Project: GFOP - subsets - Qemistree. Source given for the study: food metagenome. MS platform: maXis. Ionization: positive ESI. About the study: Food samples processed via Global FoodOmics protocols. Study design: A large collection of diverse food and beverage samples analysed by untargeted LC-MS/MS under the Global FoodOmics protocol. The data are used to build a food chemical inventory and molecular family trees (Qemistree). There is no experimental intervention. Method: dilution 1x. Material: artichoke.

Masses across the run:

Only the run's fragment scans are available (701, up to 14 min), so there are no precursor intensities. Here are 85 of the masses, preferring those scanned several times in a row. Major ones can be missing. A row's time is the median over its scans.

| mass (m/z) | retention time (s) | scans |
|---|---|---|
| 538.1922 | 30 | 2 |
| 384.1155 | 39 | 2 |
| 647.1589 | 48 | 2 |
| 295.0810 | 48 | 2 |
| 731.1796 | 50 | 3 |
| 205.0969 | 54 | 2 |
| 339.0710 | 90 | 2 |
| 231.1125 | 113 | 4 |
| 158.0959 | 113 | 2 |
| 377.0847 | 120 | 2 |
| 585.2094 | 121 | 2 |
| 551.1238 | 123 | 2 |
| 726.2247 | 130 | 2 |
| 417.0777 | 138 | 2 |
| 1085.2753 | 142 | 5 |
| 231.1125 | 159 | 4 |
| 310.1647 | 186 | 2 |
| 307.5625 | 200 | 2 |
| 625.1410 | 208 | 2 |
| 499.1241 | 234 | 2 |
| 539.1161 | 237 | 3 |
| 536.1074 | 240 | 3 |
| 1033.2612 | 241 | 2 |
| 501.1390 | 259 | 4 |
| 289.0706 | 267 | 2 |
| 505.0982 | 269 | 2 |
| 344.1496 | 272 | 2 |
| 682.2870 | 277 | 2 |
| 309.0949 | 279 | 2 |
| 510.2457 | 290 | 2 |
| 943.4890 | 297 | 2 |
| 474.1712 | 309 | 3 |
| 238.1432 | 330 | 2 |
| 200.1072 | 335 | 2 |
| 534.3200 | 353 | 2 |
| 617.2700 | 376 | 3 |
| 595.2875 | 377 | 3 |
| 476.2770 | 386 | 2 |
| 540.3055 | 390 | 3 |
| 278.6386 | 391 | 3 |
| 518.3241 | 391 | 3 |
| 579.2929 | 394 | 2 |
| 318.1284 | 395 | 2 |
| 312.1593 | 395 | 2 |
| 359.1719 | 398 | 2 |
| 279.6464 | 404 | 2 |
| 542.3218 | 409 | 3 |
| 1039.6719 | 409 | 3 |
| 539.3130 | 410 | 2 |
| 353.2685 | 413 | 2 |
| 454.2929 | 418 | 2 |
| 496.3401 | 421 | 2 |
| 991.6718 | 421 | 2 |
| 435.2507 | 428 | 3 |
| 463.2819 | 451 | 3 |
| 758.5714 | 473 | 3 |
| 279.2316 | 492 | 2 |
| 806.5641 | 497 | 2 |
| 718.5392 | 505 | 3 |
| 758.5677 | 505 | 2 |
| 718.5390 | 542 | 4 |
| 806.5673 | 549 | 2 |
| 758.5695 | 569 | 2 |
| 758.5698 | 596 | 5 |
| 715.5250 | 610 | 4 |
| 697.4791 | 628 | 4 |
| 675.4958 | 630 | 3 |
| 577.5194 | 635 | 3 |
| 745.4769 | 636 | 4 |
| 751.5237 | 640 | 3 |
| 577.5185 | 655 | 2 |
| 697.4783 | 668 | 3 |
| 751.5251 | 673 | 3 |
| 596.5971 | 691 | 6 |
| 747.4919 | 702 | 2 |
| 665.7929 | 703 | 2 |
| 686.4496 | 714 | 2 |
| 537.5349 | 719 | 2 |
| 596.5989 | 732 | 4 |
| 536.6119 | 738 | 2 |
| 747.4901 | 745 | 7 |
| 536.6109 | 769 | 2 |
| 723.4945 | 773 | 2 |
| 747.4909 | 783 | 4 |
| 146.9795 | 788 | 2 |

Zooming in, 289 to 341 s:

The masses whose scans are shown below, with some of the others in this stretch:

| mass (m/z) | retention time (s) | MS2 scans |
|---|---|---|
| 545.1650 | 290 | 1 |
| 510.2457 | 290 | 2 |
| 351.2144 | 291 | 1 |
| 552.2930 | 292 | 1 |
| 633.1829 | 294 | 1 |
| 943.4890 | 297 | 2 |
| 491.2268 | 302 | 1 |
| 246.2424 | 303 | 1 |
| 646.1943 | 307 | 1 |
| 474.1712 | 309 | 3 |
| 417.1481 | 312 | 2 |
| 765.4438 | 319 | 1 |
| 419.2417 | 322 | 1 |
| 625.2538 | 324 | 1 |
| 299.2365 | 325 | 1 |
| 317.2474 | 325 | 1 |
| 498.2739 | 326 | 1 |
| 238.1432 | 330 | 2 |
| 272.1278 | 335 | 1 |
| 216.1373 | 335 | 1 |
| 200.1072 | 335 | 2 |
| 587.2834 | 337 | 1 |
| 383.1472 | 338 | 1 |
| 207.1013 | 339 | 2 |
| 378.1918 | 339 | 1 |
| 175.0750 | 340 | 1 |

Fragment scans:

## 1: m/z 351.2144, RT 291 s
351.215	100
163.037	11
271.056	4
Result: Best ion formula, uncertain: C20H31O5+. A better scan would help confirm this.

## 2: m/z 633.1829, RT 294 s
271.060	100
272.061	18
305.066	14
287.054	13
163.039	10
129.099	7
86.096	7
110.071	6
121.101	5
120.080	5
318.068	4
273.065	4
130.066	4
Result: Small ions: 110.071 C5H8N3+, 86.096 C5H12N+.

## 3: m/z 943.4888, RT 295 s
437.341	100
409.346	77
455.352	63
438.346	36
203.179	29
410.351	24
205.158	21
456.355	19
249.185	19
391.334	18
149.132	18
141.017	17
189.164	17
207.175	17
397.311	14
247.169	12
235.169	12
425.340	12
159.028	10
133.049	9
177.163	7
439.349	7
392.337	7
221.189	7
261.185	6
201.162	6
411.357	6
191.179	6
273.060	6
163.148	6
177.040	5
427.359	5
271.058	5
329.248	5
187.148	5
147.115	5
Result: C47H75O19+; most likely C47H74O19 as [M+H]+. No structure assigned.
Fragment ions: 455.352: C30H47O3+; 437.341: C30H45O2+; 425.340: C29H45O2+; 409.346: C29H45O+; 397.311: C27H41O2+; 391.334: C29H43+; 329.248: C22H33O2+; 273.060: C11H13O8+; 271.058: C15H11O5+; 261.185: C17H25O2+; 249.185: C16H25O2+; 247.169: C16H23O2+; 235.169: C15H23O2+; 221.189: C15H25O+; 207.175: C14H23O+; 205.158: C14H21O+; 203.179: C15H23+; 201.162: C15H21+; 191.179: C14H23+; 189.164: C14H21+; 187.148: C14H19+; 177.163: C13H21+; 177.040: C6H9O6+; 163.148: C12H19+; 159.028: C6H7O5+; 149.132: C11H17+; 141.017: C6H5O4+; 133.049: C5H9O4+

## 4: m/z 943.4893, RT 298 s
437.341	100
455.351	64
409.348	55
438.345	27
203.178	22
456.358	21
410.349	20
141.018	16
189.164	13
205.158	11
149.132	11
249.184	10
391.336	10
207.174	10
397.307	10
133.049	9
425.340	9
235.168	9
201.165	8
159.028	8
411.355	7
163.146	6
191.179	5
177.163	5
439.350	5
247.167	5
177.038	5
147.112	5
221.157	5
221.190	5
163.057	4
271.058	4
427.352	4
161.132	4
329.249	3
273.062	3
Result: C47H75O19+; most likely C47H74O19 as [M+H]+. No structure assigned.
Fragment ions: 455.351: C30H47O3+; 437.341: C30H45O2+; 425.340: C29H45O2+; 409.348: C29H45O+; 397.307: C27H41O2+; 391.336: C29H43+; 249.184: C16H25O2+; 235.168: C15H23O2+; 221.190: C15H25O+; 207.174: C14H23O+; 205.158: C14H21O+; 203.178: C15H23+; 191.179: C14H23+; 189.164: C14H21+; 177.163: C13H21+; 159.028: C6H7O5+; 149.132: C11H17+; 141.018: C6H5O4+; 133.049: C5H9O4+

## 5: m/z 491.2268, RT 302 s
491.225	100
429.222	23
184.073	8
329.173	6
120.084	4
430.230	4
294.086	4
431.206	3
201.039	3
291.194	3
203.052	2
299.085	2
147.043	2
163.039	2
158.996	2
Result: Precursor loses C2H4O2 to 431.206, C6H10O5 to 329.173.

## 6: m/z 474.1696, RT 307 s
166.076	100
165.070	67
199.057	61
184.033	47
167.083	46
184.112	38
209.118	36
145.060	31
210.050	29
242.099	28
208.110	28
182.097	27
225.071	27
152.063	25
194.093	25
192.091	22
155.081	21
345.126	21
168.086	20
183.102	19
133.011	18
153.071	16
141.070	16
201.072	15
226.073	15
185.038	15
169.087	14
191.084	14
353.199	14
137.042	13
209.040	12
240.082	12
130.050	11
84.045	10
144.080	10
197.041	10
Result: Precursor loses C5H7NO3 to 345.126. Small ions: 155.081 C7H11N2O2+, 145.060 C5H9N2O3+, 144.080 C10H10N+, 141.070 C11H9+, 130.050 C5H8NO3+, 84.045 C4H6NO+.

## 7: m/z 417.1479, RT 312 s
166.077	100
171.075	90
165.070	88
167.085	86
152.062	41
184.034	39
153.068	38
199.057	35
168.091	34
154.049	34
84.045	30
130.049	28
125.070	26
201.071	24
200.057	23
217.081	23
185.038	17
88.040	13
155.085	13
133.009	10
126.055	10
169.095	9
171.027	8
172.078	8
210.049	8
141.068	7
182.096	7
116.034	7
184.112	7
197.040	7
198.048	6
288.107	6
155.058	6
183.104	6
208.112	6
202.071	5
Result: Small ions: 171.075 C7H11N2O3+, 155.085 C12H11+, 130.049 C5H8NO3+, 116.034 C4H6NO3+, 88.040 C3H6NO2+, 84.045 C4H6NO+. Often a marker: 84.045 (glutamate or glutamine fragment); isomers are possible. Formula candidates: C15H26N2NaO10+ 0.23.

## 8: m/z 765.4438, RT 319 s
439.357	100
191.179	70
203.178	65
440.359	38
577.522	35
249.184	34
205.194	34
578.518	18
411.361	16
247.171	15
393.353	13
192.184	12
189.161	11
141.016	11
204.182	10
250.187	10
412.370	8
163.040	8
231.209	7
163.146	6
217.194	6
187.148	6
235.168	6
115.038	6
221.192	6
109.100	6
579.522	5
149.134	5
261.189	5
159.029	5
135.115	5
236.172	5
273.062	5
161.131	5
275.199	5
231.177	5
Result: C41H65O13+; most likely C41H64O13 as [M+H]+. No structure assigned. Class: Prenol lipids.
Fragment ions: 439.357: C30H47O2+; 411.361: C29H47O+; 393.353: C29H45+; 275.199: C18H27O2+; 249.184: C16H25O2+; 235.168: C15H23O2+; 217.194: C16H25+; 205.194: C15H25+; 203.178: C15H23+; 191.179: C14H23+; 187.148: C14H19+; 163.040: C9H7O3+; 159.029: C6H7O5+; 115.038: C5H7O3+; 109.100: C8H13+
Structure candidates for C41H64O13 [M+H]+, most likely first: 26% Momordin Ic, CC1(C)CCC2(C(=O)O)CCC3(C)C(=CCC4C5(C)CCC(OC6OC(C(=O)O)C(O)C(OC7OCC(O)C(O)C7O)C6O)C(C)(C)C5CCC43C)C2C1; 22% Narcissiflorine, CC1(C)CCC2(C(=O)O)CCC3(C)C(=CCC4C5(C)CCC(OC6OC(C(=O)O)C(OC7OC(CO)C(O)C7O)C(O)C6O)C(C)(C)C5CCC43C)C2C1; 5% CC1(C)CCC2(C(=O)O)CCC3(C)C(=CCC4C5(C)CCC(OC6OC(C(=O)O)C(O)C(O)C6OC6OCC(O)C(O)C6O)C(C)(C)C5CCC43C)C2C1; 47% other

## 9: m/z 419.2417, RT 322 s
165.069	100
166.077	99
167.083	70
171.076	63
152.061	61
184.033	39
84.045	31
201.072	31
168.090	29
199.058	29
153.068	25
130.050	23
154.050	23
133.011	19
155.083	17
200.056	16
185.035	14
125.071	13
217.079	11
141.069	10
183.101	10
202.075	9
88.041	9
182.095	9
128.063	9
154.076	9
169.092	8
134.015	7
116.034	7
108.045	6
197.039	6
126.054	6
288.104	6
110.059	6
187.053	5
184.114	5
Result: Small ions: 154.050 C7H8NO3+, 141.069 C11H9+, 130.050 C5H8NO3+, 125.071 C6H9N2O+, 116.034 C4H6NO3+, 84.045 C4H6NO+. Often a marker: 84.045 (glutamate or glutamine fragment); isomers are possible.

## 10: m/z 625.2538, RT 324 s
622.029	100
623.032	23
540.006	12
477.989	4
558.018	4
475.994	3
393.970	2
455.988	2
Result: Best ion formula, uncertain: C36H37N2O8+. Some main peaks are unassigned, so the spectrum may be mixed.

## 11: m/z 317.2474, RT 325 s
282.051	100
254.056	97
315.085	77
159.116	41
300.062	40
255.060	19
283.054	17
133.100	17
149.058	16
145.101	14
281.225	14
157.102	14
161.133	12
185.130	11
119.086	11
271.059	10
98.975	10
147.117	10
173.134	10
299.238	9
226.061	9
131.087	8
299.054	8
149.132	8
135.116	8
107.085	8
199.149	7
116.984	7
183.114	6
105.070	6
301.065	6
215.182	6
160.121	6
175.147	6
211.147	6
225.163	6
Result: Composition C21H33O2+; not identified further. Some main peaks are unassigned, so the spectrum may be mixed.

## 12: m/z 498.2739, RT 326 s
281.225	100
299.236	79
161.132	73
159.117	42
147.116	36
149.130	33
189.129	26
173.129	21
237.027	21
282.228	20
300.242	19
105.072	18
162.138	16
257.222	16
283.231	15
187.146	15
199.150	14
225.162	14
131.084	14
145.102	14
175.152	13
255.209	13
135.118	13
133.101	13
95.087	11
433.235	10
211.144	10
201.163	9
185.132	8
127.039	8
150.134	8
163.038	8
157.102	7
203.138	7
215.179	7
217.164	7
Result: Small ions: 161.132 C12H17+, 159.117 C12H15+, 157.102 C12H13+, 147.116 C11H15+, 133.101 C10H13+, 131.084 C10H11+.

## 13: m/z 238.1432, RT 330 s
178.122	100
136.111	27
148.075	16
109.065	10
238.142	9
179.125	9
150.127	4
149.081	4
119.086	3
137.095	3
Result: C13H20NO3+; most likely C13H19NO3 as [M+H]+. No structure assigned.
Fragment ions: 238.142: C13H20NO3+ precursor; 178.122: C11H16NO+ (C2H4O2 lost); 150.127: C10H16N+ (C3H4O3 lost); 148.075: C9H10NO+ (C4H10O2 lost); 136.111: C9H14N+ (C4H6O3 lost); 109.065: C7H9O+ (C6H11NO2 lost)

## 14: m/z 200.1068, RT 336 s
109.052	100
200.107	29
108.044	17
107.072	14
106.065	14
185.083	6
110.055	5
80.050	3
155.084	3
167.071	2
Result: [M+H]+ of C13H13NO; a weak lead is 3-(4-methylanilino)phenol, Cc1ccc(Nc2cccc(O)c2)cc1 or something close to it.
Fragment ions: 200.107: C13H14NO+ precursor; 109.052: C6H7NO+•; 108.044: C6H6NO+ (C7H8 lost); 107.072: C7H9N+•; 106.065: C7H8N+ (C6H6O lost)

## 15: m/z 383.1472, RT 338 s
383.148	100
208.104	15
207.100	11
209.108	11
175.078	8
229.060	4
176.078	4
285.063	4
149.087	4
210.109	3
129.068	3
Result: Best ion formula, uncertain: C20H24NaO6+. Another ion of the same compound would help confirm this.

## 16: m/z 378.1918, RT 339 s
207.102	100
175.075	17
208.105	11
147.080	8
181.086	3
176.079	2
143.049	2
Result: C20H28NO6+; most likely C20H24O6 as [M+NH4]+. No structure assigned.
Fragment ions: 207.102: C12H15O3+ (C8H13NO3 lost); 175.075: C11H11O2+; 147.080: C10H11O+
Structure candidates for C20H24O6 [M+NH4]+, most likely first: 18% COc1cc(C2CC(C)c3cc(OC)c(O)c(OC)c32)cc(OC)c1O; 9% COc1cc(C=CC(C)c2cc(OC)c(O)c(OC)c2)cc(OC)c1O; 3% COc1cc(C2CCCc3cc(OC)c(O)c(OC)c32)cc(OC)c1O (in silico); 70% other

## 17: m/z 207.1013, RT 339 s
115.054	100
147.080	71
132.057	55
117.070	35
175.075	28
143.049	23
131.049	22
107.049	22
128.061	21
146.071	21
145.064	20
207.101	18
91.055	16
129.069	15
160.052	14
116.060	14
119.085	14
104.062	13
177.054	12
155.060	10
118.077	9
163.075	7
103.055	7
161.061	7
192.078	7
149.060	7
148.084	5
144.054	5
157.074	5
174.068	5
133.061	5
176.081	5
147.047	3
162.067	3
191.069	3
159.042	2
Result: Composition C12H15O3+; not identified further.
Fragment ions: 207.101: C12H15O3+ precursor; 177.054: C10H9O3+ (C2H6 lost); 175.075: C11H11O2+ (CH4O lost); 163.075: C10H11O2+ (C2H4O lost); 160.052: C10H8O2+•; 149.060: C9H9O2+ (C3H6O lost); 147.080: C10H11O+ (C2H4O2 lost); 146.071: C10H10O+•; 145.064: C10H9O+ (C2H6O2 lost); 143.049: C10H7O+; 132.057: C9H8O+•; 131.049: C9H7O+ (C3H8O2 lost); 129.069: C10H9+ (C2H6O3 lost); 128.061: C10H8+•; 119.085: C9H11+ (C3H4O3 lost); 117.070: C9H9+ (C3H6O3 lost); 115.054: C9H7+ (C3H8O3 lost); 107.049: C7H7O+ (C5H8O2 lost); 104.062: C8H8+•; 103.055: C8H7+ (C4H8O3 lost); 91.055: C7H7+ (C5H8O3 lost)

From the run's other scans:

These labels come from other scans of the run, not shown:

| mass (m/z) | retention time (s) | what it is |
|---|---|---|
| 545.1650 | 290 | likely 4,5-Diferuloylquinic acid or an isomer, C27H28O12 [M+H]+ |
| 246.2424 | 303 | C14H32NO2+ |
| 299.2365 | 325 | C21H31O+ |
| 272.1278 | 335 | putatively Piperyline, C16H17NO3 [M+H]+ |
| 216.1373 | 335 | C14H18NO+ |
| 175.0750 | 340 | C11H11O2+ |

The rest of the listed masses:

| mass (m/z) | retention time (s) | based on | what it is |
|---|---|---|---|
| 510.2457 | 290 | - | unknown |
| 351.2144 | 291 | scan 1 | tentatively C20H31O5+ |
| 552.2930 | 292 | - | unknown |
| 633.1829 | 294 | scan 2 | unknown |
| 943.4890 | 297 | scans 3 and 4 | probably C47H74O19 [M+H]+ |
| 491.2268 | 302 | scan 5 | unknown |
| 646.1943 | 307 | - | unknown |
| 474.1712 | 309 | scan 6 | unknown |
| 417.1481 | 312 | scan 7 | unknown |
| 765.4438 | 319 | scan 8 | probably C41H64O13 [M+H]+ |
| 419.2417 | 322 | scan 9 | unknown |
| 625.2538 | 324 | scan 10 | tentatively C36H37N2O8+ (the spectrum may be mixed) |
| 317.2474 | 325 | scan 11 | probably C21H33O2+ (the spectrum may be mixed) |
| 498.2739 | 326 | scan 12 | unknown |
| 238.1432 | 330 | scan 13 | probably C13H19NO3 [M+H]+ |
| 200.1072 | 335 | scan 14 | tentatively 3-(4-methylanilino)phenol or an isomer, C13H13NO [M+H]+ |
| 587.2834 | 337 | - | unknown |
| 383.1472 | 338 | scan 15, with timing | probably [M+Na]+ of the molecule that gives 378.1918 (C20H24O6) |
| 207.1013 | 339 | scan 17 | C12H15O3+ |
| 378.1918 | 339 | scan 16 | probably C20H24O6 [M+NH4]+ |

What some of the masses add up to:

- At 339 s, 2 masses probably come from one molecule, C20H24O6: 378.1918 [M+NH4]+ and 383.1472 [M+Na]+.